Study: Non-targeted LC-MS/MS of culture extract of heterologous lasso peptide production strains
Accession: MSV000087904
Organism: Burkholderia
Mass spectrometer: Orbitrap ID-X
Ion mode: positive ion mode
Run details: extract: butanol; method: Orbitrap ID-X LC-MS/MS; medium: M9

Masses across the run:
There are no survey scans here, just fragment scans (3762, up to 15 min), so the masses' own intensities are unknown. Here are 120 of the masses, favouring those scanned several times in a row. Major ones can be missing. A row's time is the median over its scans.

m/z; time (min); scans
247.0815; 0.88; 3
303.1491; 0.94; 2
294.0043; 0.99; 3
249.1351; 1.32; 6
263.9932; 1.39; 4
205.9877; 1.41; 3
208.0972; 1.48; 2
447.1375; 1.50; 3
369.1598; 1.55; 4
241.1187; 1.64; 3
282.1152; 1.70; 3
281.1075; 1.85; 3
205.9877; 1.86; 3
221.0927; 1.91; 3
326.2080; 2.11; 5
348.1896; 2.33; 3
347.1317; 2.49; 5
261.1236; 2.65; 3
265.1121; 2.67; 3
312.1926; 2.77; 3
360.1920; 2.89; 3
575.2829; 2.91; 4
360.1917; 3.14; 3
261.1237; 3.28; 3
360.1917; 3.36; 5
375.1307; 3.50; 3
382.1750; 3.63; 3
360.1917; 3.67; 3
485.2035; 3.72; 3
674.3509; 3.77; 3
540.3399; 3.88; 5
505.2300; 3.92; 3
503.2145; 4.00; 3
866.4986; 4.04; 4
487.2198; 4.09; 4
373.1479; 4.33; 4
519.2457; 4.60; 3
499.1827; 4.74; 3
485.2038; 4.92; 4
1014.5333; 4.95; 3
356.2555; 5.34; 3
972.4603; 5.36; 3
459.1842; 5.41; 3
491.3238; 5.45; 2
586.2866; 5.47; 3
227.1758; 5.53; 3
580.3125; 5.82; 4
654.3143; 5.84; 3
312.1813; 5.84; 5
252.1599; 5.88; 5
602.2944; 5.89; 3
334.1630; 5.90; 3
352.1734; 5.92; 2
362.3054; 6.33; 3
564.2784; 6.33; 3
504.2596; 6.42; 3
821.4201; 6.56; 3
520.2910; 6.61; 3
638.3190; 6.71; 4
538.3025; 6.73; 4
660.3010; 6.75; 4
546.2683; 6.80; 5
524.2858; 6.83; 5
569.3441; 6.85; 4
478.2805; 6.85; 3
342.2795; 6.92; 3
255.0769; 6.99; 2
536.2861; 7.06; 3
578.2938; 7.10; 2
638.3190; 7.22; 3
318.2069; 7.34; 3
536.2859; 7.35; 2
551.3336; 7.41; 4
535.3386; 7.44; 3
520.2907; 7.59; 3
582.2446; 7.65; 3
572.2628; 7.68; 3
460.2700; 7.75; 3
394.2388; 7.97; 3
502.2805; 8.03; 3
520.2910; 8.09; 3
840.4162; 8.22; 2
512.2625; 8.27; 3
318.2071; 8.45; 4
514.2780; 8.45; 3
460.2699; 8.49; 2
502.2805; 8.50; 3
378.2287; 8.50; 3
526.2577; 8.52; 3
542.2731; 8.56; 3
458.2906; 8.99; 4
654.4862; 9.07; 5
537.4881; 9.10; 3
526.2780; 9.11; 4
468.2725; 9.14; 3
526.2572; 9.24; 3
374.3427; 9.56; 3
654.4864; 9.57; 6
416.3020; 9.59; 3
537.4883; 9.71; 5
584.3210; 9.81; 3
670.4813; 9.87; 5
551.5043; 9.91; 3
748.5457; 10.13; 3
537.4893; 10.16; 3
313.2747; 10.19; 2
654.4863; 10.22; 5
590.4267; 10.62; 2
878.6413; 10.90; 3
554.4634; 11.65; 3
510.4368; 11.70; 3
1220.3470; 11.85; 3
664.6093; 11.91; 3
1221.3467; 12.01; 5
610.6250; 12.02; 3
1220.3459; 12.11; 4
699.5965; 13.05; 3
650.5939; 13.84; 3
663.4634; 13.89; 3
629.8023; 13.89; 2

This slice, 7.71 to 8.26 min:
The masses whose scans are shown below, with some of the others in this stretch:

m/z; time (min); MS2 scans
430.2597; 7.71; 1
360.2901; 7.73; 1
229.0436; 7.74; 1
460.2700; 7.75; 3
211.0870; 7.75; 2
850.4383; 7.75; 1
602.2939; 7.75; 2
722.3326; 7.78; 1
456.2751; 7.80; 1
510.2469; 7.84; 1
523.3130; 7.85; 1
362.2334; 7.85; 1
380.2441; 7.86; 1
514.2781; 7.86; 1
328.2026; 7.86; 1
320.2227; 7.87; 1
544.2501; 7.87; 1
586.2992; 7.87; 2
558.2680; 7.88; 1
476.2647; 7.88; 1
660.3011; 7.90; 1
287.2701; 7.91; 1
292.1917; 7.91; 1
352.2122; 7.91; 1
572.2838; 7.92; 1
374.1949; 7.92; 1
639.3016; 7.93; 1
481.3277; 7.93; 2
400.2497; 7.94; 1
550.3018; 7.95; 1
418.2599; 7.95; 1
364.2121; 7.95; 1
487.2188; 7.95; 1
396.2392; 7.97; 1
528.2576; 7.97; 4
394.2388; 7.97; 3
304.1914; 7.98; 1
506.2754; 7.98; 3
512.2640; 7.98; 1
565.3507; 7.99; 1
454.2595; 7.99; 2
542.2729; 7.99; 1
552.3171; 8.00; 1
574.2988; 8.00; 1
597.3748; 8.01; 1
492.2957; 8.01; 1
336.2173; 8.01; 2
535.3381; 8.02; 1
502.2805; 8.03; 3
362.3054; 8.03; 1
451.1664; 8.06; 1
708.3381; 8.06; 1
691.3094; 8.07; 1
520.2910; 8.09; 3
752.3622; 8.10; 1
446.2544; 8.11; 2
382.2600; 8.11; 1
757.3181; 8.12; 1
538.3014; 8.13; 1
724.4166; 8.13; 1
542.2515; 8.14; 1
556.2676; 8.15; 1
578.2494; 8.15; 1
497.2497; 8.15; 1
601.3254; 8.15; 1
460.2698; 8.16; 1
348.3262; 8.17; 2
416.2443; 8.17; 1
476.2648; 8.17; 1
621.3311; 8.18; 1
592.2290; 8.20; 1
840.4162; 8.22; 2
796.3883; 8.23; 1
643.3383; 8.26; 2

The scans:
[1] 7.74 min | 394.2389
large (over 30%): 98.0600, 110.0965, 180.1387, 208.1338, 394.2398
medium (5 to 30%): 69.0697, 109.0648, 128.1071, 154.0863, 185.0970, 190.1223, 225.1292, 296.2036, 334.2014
Fragments with one fitting formula: 154.0863 C8H12NO2+, 128.1071 C7H14NO+, 110.0965 C7H12N+, 109.0648 C7H9O+, 98.0600 C5H8NO+, 69.0697 C5H9+.

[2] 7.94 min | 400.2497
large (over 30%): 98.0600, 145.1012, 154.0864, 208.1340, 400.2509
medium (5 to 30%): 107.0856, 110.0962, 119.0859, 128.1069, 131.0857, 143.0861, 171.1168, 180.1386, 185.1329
Formula candidates: C24H34NO4+, score 0.74; C19H39NNaO4S+, score 0.09. The first would be C24H33NO4 as [M+H]+. Under C24H34NO4+: fragments: 208.1340 C12H18NO2+, 185.1329 C14H17+, 180.1386 C11H18NO+, 171.1168 C13H15+, 154.0864 C8H12NO2+, 145.1012 C11H13+, 143.0861 C11H11+, 131.0857 C10H11+, 128.1069 C7H14NO+, 119.0859 C9H11+, 110.0962 C7H12N+, 107.0856 C8H11+, 98.0600 C5H8NO+. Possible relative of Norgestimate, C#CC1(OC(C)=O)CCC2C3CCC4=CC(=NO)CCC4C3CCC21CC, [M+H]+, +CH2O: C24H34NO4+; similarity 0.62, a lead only.

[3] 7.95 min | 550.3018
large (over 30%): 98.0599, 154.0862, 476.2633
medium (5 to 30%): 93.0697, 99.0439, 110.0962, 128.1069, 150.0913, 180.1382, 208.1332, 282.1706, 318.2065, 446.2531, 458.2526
Ion C29H44NO9+, likely [M+H]+ of C29H43NO9; structure open. (p = 0.90).
Possible structures for C29H43NO9 [M+H]+ (probability):
  COC(=O)CC1CC2(CO2)C(O)C(C=CC(C)=CCC2OC(C)C(NC(=O)C=CC(C)OC(C)=O)CC2C)O1: 0.12
  CCC(=O)OC(C)C=CC(=O)NC1CC(C)C(CC=C(C)C=CC2OC(CC(=O)O)CC3(CO3)C2O)OC1C (in silico): 0.08
  COC1CC2(CO2)C(OC(C)=O)C(C=CC(C)=CCC2OC(C)C(NC(=O)C=CC(C)OC(C)=O)CC2C)O1: 0.04
  none of these: 0.76
Fragment ions:
  476.2633: C26H38NO7+
  458.2526: C26H36NO6+
  446.2531: C25H36NO6+
  318.2065: C19H28NO3+
  282.1706: C15H24NO4+
  208.1332: C12H18NO2+
  180.1382: C11H18NO+
  154.0862: C8H12NO2+
  150.0913: C9H12NO+
  128.1069: C7H14NO+
  110.0962: C7H12N+
  99.0439: C5H7O2+
  98.0599: C5H8NO+
  93.0697: C7H9+

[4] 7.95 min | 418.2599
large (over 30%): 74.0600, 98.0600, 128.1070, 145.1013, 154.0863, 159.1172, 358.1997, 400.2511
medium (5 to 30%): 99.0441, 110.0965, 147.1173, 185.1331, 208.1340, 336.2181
Ion C24H36NO5+, likely [M+H]+ of C24H35NO5; structure open. (p = 0.82).
Possible structures for C24H35NO5 [M+H]+ (probability):
  CC(C=CC1CC(C)=CC(=O)O1)=CCC1OC(C)C(NC(=O)C=CC(C)O)CC1C (in silico): 0.09
  CC(=O)C=CC(=O)NC1CC(C)C(CC=C(C)C=CC2CC3(CCO2)CO3)OC1C: 0.09
  none of these: 0.82
Fragment ions:
  336.2181: C19H30NO4+
  208.1340: C12H18NO2+
  185.1331: C14H17+
  159.1172: C12H15+
  154.0863: C8H12NO2+
  147.1173: C11H15+
  145.1013: C11H13+
  128.1070: C7H14NO+
  110.0965: C7H12N+
  99.0441: C5H7O2+
  98.0600: C5H8NO+
  74.0600: C3H8NO+

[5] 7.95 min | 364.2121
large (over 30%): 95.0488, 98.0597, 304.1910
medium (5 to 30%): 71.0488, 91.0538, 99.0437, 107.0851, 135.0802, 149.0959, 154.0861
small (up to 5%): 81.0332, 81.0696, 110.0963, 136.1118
The ion is C20H30NO5+. (p = 1.00).
Fragment ions:
  304.1910: C18H26NO3+
  154.0861: C8H12NO2+
  149.0959: C10H13O+
  136.1118: C9H14N+
  135.0802: C9H11O+
  110.0963: C7H12N+
  107.0851: C8H11+
  99.0437: C5H7O2+
  98.0597: C5H8NO+
  95.0488: C6H7O+
  91.0538: C7H7+
  81.0696: C6H9+
  71.0488: C4H7O+

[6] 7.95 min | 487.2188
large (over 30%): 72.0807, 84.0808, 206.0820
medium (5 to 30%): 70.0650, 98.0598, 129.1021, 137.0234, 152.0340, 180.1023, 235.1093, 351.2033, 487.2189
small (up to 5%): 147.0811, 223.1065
Ion C24H31N4O7+, likely [M+H]+ of C24H30N4O7; structure open. (p = 0.89).
Fragment ions:
  487.2189: C24H31N4O7+ precursor
  351.2033: C17H27N4O4+
  206.0820: C11H12NO3+
  180.1023: C10H14NO2+
  152.0340: C7H6NO3+
  147.0811: C10H11O+
  137.0234: C7H5O3+
  129.1021: C6H13N2O+
  98.0598: C5H8NO+
  84.0808: C5H10N+
  72.0807: C4H10N+
  70.0650: C4H8N+

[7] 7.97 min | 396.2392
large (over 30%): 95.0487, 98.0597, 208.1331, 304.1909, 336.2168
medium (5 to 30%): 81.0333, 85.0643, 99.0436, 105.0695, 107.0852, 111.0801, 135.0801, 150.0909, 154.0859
Ion C21H34NO6+, likely [M+H]+ of C21H33NO6; structure open. (p = 0.85).
Fragment ions:
  336.2168: C19H30NO4+
  304.1909: C18H26NO3+
  208.1331: C12H18NO2+
  154.0859: C8H12NO2+
  150.0909: C9H12NO+
  135.0801: C9H11O+
  111.0801: C7H11O+
  107.0852: C8H11+
  105.0695: C8H9+
  99.0436: C5H7O2+
  98.0597: C5H8NO+
  95.0487: C6H7O+
  85.0643: C5H9O+
  81.0333: C5H5O+

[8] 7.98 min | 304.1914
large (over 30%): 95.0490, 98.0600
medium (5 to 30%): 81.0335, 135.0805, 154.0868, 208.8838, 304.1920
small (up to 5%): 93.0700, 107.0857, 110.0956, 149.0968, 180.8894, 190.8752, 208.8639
The ion is C18H26NO3+. (p = 0.98).
Fragment ions:
  304.1920: C18H26NO3+ precursor
  154.0868: C8H12NO2+
  135.0805: C9H11O+
  98.0600: C5H8NO+
  95.0490: C6H7O+
  81.0335: C5H5O+

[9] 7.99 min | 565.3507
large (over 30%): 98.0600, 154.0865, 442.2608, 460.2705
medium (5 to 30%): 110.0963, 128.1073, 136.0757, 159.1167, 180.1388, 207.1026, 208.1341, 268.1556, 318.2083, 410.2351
Ion C30H49N2O8+, likely [M+NH4]+ of C30H45NO8; structure open. (p = 0.76).
Possible structures for C30H45NO8 [M+NH4]+ (probability):
  CC(C=CC1CC2(CO2)CC(CC(=O)O)O1)=CCC1OC(C)C(NC(=O)C=CC(C)OC(=O)C(C)C)CC1C (in silico): 0.09
  COC(=O)CC1CC2(CO2)C(C)C(C=CC(C)=CCC2OC(C)C(NC(=O)C=CC(C)OC(C)=O)CC2C)O1: 0.06
  CCC(=O)CC1CC2(CO2)C(O)C(C=CC(C)=CCC2OC(C)C(NC(=O)C=CC(C)OC(C)=O)CC2C)O1: 0.06
  none of these: 0.79
Fragment ions:
  460.2705: C26H38NO6+
  208.1341: C12H18NO2+
  207.1026: C12H15O3+
  180.1388: C11H18NO+
  159.1167: C12H15+
  154.0865: C8H12NO2+
  136.0757: C8H10NO+
  128.1073: C7H14NO+
  110.0963: C7H12N+
  98.0600: C5H8NO+

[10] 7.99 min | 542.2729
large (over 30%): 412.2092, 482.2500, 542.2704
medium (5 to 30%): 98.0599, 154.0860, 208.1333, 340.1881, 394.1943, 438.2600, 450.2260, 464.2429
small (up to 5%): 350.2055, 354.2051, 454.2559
Ion C28H41NNaO8+, likely [M+Na]+ of C28H41NO8; structure open. (p = 0.91).
Possible structures for C28H41NO8 [M+Na]+ (probability):
  Thailanstatin D, CC(=O)OC(C)C=CC(=O)NC1CC(C)C(CC=C(C)C=CC2CC3(CO3)CC(CC(=O)O)O2)OC1C: 0.10
  CC(=O)OC(C)C=CC(=O)NC1CC(C)C(CC=C(C)C=CC2OC(CC=O)CC3(CO3)C2O)OC1C: 0.09
  none of these: 0.81
Fragment ions:
  542.2704: C28H41NNaO8+ precursor
  482.2500: C26H37NNaO6+
  464.2429: C28H34NO5+
  454.2559: C25H37NNaO5+
  438.2600: C25H37NNaO4+
  412.2092: C22H31NNaO5+
  340.1881: C19H27NNaO3+
  208.1333: C12H18NO2+
  154.0860: C8H12NO2+
  98.0599: C5H8NO+

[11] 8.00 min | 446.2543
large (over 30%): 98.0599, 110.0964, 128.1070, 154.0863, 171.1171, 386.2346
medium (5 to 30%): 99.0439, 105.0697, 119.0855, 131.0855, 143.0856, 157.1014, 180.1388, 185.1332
The ion is C25H36NO6+. (p = 1.00).
Fragment ions:
  185.1332: C14H17+
  180.1388: C11H18NO+
  171.1171: C13H15+
  157.1014: C12H13+
  154.0863: C8H12NO2+
  143.0856: C11H11+
  131.0855: C10H11+
  128.1070: C7H14NO+
  119.0855: C9H11+
  110.0964: C7H12N+
  105.0697: C8H9+
  99.0439: C5H7O2+
  98.0599: C5H8NO+

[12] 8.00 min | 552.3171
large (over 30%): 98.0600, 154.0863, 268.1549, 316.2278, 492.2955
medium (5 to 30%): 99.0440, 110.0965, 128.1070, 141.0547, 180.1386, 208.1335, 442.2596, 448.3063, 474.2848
Tentatively COC(=O)CC1CC(C)(O)C(O)C(C=CC(C)=CCC2OC(C)C(NC(=O)C=CC(C)OC(C)=O)CC2C)O1 or a related isomer (C29H45NO9, [M+H]+). (p = 0.51).
Fragment ions:
  492.2955: C27H42NO7+
  474.2848: C27H40NO6+
  448.3063: C26H42NO5+
  442.2596: C26H36NO5+
  316.2278: C20H30NO2+
  268.1549: C14H22NO4+
  208.1335: C12H18NO2+
  180.1386: C11H18NO+
  154.0863: C8H12NO2+
  141.0547: C7H9O3+
  128.1070: C7H14NO+
  110.0965: C7H12N+
  99.0440: C5H7O2+
  98.0600: C5H8NO+

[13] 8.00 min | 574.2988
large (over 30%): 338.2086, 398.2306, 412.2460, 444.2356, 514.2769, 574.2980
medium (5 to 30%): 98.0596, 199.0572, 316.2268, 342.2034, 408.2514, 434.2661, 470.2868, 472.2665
Elutes with scan 12, and the two masses fit one molecule, C29H45NO9, as [M+H]+ there and [M+Na]+ here. That would make the ion C29H45NNaO9+.
Fragment ions:
  574.2980: C29H45NNaO9+ precursor
  514.2769: C27H41NNaO7+
  472.2665: C25H39NNaO6+
  470.2868: C26H41NNaO5+
  444.2356: C23H35NNaO6+
  434.2661: C26H37NNaO3+
  412.2460: C23H35NNaO4+
  408.2514: C24H35NNaO3+
  398.2306: C22H33NNaO4+
  342.2034: C19H29NNaO3+
  338.2086: C20H29NNaO2+
  316.2268: C20H30NO2+
  199.0572: C7H12NaO5+
  98.0596: C5H8NO+

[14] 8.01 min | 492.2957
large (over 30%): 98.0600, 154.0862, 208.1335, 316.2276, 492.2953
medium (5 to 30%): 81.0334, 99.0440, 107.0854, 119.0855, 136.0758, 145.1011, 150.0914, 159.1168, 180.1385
The ion is C27H42NO7+. May be an in-source fragment. (p = 1.00).
Fragment ions:
  492.2953: C27H42NO7+ precursor
  316.2276: C20H30NO2+
  208.1335: C12H18NO2+
  180.1385: C11H18NO+
  159.1168: C12H15+
  154.0862: C8H12NO2+
  150.0914: C9H12NO+
  145.1011: C11H13+
  136.0758: C8H10NO+
  119.0855: C9H11+
  107.0854: C8H11+
  99.0440: C5H7O2+
  98.0600: C5H8NO+
  81.0334: C5H5O+

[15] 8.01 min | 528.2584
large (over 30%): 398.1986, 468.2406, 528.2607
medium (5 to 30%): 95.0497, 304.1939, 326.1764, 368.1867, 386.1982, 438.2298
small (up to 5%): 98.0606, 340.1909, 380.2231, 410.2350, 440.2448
Fragments with one fitting formula: 98.0606 C5H8NO+, 95.0497 C6H7O+.

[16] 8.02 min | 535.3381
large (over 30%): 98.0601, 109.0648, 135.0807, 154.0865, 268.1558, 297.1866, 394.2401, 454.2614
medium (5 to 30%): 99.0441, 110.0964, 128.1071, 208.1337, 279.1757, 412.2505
Ion C29H47N2O7+, likely [M+NH4]+ of C29H43NO7; structure open. (p = 0.93).
Fragment ions:
  208.1337: C12H18NO2+
  154.0865: C8H12NO2+
  135.0807: C9H11O+
  128.1071: C7H14NO+
  110.0964: C7H12N+
  109.0648: C7H9O+
  99.0441: C5H7O2+
  98.0601: C5H8NO+

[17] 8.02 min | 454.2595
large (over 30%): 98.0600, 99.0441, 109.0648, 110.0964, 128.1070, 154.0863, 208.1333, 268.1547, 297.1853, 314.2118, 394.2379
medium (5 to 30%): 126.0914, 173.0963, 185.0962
The ion is C27H36NO5+. (p = 0.99).
Fragment ions:
  394.2379: C25H32NO3+
  314.2118: C20H28NO2+
  297.1853: C20H25O2+
  268.1547: C14H22NO4+
  208.1333: C12H18NO2+
  185.0962: C13H13O+
  173.0963: C12H13O+
  154.0863: C8H12NO2+
  128.1070: C7H14NO+
  126.0914: C7H12NO+
  110.0964: C7H12N+
  109.0648: C7H9O+
  99.0441: C5H7O2+
  98.0600: C5H8NO+

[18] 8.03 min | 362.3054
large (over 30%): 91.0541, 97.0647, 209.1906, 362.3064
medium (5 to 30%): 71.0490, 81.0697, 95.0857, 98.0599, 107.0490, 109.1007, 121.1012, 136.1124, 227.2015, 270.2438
The ion is C23H40NO2+. (p = 1.00).
Fragment ions:
  362.3064: C23H40NO2+ precursor
  270.2438: C16H32NO2+
  227.2015: C14H27O2+
  209.1906: C14H25O+
  136.1124: C9H14N+
  121.1012: C9H13+
  109.1007: C8H13+
  107.0490: C7H7O+
  98.0599: C5H8NO+
  97.0647: C6H9O+
  95.0857: C7H11+
  91.0541: C7H7+
  81.0697: C6H9+
  71.0490: C4H7O+

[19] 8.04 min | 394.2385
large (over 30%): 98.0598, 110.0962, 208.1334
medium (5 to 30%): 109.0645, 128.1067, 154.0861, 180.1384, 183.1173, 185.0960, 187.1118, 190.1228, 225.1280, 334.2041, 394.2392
Ion formula probably C25H32NO3+. This ion alone may not settle the call. (p = 0.51).
Fragment ions:
  394.2392: C25H32NO3+ precursor
  225.1280: C16H17O+
  208.1334: C12H18NO2+
  190.1228: C12H16NO+
  187.1118: C13H15O+
  185.0960: C13H13O+
  183.1173: C14H15+
  180.1384: C11H18NO+
  154.0861: C8H12NO2+
  128.1067: C7H14NO+
  110.0962: C7H12N+
  109.0645: C7H9O+
  98.0598: C5H8NO+

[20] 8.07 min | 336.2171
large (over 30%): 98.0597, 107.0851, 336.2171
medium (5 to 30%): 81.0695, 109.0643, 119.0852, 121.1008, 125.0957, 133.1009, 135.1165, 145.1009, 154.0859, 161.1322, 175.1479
The ion is C19H30NO4+. (p = 0.98).
Fragment ions:
  336.2171: C19H30NO4+ precursor
  175.1479: C13H19+
  161.1322: C12H17+
  154.0859: C8H12NO2+
  145.1009: C11H13+
  135.1165: C10H15+
  133.1009: C10H13+
  125.0957: C8H13O+
  121.1008: C9H13+
  119.0852: C9H11+
  109.0643: C7H9O+
  107.0851: C8H11+
  98.0597: C5H8NO+
  81.0695: C6H9+

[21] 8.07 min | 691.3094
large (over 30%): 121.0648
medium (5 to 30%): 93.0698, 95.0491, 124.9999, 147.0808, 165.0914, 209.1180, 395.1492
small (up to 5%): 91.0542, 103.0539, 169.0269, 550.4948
Fragments with one fitting formula: 165.0914 C10H13O2+, 121.0648 C8H9O+, 95.0491 C6H7O+, 93.0698 C7H9+.

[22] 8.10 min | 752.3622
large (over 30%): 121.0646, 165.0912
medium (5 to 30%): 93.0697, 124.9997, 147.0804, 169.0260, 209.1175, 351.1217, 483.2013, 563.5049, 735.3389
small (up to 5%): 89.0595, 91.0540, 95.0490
Fragments with one fitting formula: 165.0912 C10H13O2+, 121.0646 C8H9O+, 93.0697 C7H9+.

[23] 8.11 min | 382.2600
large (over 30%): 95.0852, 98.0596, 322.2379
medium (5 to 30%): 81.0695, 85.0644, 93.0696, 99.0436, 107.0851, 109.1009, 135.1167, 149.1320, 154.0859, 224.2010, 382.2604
Ion C21H36NO5+, likely [M+H]+ of C21H35NO5; structure open. (p = 0.83).
Fragment ions:
  382.2604: C21H36NO5+ precursor
  322.2379: C19H32NO3+
  224.2010: C14H26NO+
  154.0859: C8H12NO2+
  149.1320: C11H17+
  135.1167: C10H15+
  109.1009: C8H13+
  107.0851: C8H11+
  99.0436: C5H7O2+
  98.0596: C5H8NO+
  95.0852: C7H11+
  93.0696: C7H9+
  85.0644: C5H9O+
  81.0695: C6H9+

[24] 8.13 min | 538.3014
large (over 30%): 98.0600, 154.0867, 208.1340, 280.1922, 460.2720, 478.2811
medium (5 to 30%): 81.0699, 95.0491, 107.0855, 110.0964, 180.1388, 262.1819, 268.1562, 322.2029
Ion C28H44NO9+, likely [M+H]+ of C28H43NO9; structure open. (p = 0.85).
Fragment ions:
  478.2811: C26H40NO7+
  208.1340: C12H18NO2+
  180.1388: C11H18NO+
  154.0867: C8H12NO2+
  110.0964: C7H12N+
  107.0855: C8H11+
  98.0600: C5H8NO+
  95.0491: C6H7O+
  81.0699: C6H9+

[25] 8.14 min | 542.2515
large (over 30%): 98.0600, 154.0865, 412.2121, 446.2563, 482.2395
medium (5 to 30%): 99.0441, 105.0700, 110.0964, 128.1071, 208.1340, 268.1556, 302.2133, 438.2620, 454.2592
Ion C27H41ClNO8+, likely [M+H]+ of C27H40ClNO8; structure open. (p = 0.73).
Fragment ions:
  454.2592: C27H36NO5+
  412.2121: C24H30NO5+
  208.1340: C12H18NO2+
  154.0865: C8H12NO2+
  128.1071: C7H14NO+
  110.0964: C7H12N+
  105.0700: C8H9+
  99.0441: C5H7O2+
  98.0600: C5H8NO+

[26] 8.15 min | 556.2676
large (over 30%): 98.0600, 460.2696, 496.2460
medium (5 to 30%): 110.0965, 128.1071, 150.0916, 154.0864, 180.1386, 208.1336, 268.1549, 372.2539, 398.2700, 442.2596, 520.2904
Tentatively Spliceostatin F, CC(=O)OC(C)C=CC(=O)NC1CC(C)C(CC=C(C)C=CC2CC(O)(CCl)CC(CC(=O)O)O2)OC1C or a related isomer (C28H42ClNO8, [M+H]+). (p = 0.50).
Possible structures for C28H42ClNO8 [M+H]+ (probability):
  Spliceostatin F, CC(=O)OC(C)C=CC(=O)NC1CC(C)C(CC=C(C)C=CC2CC(O)(CCl)CC(CC(=O)O)O2)OC1C: 0.10
  none of these: 0.90
Fragment ions:
  520.2904: C28H42NO8+
  496.2460: C26H39ClNO6+
  460.2696: C26H38NO6+
  442.2596: C26H36NO5+
  398.2700: C25H36NO3+
  372.2539: C23H34NO3+
  268.1549: C14H22NO4+
  208.1336: C12H18NO2+
  180.1386: C11H18NO+
  154.0864: C8H12NO2+
  150.0916: C9H12NO+
  128.1071: C7H14NO+
  110.0965: C7H12N+
  98.0600: C5H8NO+

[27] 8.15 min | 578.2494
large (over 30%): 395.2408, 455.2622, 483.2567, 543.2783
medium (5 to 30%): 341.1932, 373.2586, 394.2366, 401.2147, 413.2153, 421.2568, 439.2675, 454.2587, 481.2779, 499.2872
Comes out with scan 26, and the two masses fit one molecule, C28H42ClNO8, as [M+H]+ there and [M+Na]+ here. The ion is then C28H42ClNNaO8+.
Fragment ions:
  543.2783: C28H42NNaO8+•
  455.2622: C22H40NaO8+
  454.2587: C27H36NO5+
  421.2568: C22H38NaO6+
  413.2153: C19H34NaO8+
  401.2147: C18H34NaO8+
  395.2408: C20H36NaO6+
  373.2586: C20H37O6+
  341.1932: C16H30NaO6+

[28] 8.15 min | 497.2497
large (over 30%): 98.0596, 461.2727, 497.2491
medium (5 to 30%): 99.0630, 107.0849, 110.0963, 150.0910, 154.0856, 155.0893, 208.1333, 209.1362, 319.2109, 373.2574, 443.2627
Losses from the precursor: HCl to 461.2727. Fragments with one fitting formula: 150.0910 C9H12NO+, 110.0963 C7H12N+.

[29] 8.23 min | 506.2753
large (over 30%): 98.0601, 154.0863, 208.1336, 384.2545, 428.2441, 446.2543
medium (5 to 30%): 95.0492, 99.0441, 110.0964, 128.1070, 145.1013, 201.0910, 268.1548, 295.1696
Ion C27H40NO8+, likely [M+H]+ of C27H39NO8; structure open. (p = 0.82).
Fragment ions:
  446.2543: C25H36NO6+
  428.2441: C25H34NO5+
  384.2545: C24H34NO3+
  295.1696: C20H23O2+
  268.1548: C14H22NO4+
  208.1336: C12H18NO2+
  201.0910: C13H13O2+
  154.0863: C8H12NO2+
  145.1013: C11H13+
  128.1070: C7H14NO+
  110.0964: C7H12N+
  99.0441: C5H7O2+
  98.0601: C5H8NO+
  95.0492: C6H7O+

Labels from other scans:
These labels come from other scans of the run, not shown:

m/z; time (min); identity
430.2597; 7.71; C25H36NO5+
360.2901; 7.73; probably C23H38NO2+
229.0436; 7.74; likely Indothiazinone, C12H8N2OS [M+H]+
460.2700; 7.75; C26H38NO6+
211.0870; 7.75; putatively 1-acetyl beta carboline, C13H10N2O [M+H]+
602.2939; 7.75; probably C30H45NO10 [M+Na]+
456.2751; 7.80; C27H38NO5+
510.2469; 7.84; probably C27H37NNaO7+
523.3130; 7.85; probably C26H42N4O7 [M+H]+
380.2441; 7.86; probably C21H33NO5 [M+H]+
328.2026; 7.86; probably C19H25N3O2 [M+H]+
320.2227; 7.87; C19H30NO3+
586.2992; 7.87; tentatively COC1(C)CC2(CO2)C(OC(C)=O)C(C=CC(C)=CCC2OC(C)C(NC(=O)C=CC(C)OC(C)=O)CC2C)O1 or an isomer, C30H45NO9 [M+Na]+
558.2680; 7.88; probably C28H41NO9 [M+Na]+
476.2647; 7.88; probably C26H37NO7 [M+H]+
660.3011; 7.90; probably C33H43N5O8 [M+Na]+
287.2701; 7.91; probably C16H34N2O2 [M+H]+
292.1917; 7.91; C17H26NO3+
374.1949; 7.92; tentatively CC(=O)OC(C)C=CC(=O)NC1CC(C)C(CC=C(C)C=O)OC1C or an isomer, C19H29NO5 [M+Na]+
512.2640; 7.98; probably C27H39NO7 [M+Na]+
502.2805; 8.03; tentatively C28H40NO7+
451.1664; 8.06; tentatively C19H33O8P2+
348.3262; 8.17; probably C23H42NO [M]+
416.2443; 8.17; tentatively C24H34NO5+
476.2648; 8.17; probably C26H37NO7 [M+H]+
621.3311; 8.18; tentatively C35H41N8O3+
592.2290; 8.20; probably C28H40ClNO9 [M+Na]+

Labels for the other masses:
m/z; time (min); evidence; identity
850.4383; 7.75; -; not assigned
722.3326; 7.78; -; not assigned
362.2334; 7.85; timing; probably [M+H-H2O]+ of the molecule that gives 380.2441 (C21H33NO5)
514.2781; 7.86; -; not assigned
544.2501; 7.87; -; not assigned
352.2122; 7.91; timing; probably [M+H]+ of the molecule that gives 374.1949 (tentatively CC(=O)OC(C)C=CC(=O)NC1CC(C)C(CC=C(C)C=O)OC1C or an isomer)
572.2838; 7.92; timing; probably [M+Na]+ of the molecule that gives 550.3018 (C29H43NO9)
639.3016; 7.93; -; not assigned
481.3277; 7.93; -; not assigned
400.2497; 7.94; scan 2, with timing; probably [M+H-H2O]+ of the molecule that gives 418.2599 (C24H35NO5)
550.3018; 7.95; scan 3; probably C29H43NO9 [M+H]+
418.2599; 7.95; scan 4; probably C24H35NO5 [M+H]+
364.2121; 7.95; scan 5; C20H30NO5+
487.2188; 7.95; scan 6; probably C24H30N4O7 [M+H]+
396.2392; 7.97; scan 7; probably C21H33NO6 [M+H]+
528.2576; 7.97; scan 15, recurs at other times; not assigned (perhaps background, or a peak's tail)
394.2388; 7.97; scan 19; tentatively C25H32NO3+
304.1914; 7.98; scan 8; C18H26NO3+
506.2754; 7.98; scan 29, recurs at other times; probably C27H39NO8 [M+H]+ (perhaps background, or a peak's tail)
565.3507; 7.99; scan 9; probably C30H45NO8 [M+NH4]+
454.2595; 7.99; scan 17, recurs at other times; C27H36NO5+ (perhaps background, or a peak's tail)
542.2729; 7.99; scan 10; probably C28H41NO8 [M+Na]+
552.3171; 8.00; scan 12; tentatively COC(=O)CC1CC(C)(O)C(O)C(C=CC(C)=CCC2OC(C)C(NC(=O)C=CC(C)OC(C)=O)CC2C)O1 or an isomer, C29H45NO9 [M+H]+
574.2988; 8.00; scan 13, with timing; probably [M+Na]+ of the molecule that gives 552.3171 (C29H45NO9)
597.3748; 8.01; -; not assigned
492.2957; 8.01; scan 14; C27H42NO7+
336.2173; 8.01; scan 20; C19H30NO4+
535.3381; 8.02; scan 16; probably C29H43NO7 [M+NH4]+
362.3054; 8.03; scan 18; C23H40NO2+
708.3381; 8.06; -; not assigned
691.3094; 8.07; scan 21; not assigned
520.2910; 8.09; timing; probably [M+H-H2O]+ of the molecule that gives 538.3014 (C28H43NO9)
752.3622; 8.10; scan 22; not assigned
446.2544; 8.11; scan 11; C25H36NO6+
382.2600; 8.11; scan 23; probably C21H35NO5 [M+H]+
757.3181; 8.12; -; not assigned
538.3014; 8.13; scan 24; probably C28H43NO9 [M+H]+
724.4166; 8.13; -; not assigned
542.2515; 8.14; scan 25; probably C27H40ClNO8 [M+H]+
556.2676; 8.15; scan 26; tentatively Spliceostatin F or an isomer, C28H42ClNO8 [M+H]+
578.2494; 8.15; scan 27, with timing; probably [M+Na]+ of the molecule that gives 556.2676 (tentatively Spliceostatin F or an isomer)
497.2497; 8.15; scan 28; not assigned
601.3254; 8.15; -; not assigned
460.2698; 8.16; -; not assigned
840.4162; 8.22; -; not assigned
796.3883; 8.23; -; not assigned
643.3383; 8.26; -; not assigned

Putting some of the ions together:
- At 7.86 min, 2 masses probably come from one molecule, C21H33NO5: 380.2441 [M+H]+ and 362.2334 [M+H-H2O]+.
- At 7.92 min, 2 masses probably come from one molecule, tentatively CC(=O)OC(C)C=CC(=O)NC1CC(C)C(CC=C(C)C=O)OC1C or an isomer (C19H29NO5): 374.1949 [M+Na]+ and 352.2122 [M+H]+.
- At 7.95 min, 2 masses probably come from one molecule, C29H43NO9: 550.3018 [M+H]+ and 572.2838 [M+Na]+.
- At 7.95 min, 2 masses probably come from one molecule, C24H35NO5: 418.2599 [M+H]+ and 400.2497 [M+H-H2O]+.
- At 8.00 min, 2 masses probably come from one molecule, tentatively COC(=O)CC1CC(C)(O)C(O)C(C=CC(C)=CCC2OC(C)C(NC(=O)C=CC(C)OC(C)=O)CC2C)O1 or an isomer (C29H45NO9): 552.3171 [M+H]+ and 574.2988 [M+Na]+.
- At 8.13 min, 2 masses probably come from one molecule, C28H43NO9: 538.3014 [M+H]+ and 520.2910 [M+H-H2O]+.
- At 8.15 min, 2 masses probably come from one molecule, tentatively Spliceostatin F or an isomer (C28H42ClNO8): 556.2676 [M+H]+ and 578.2494 [M+Na]+.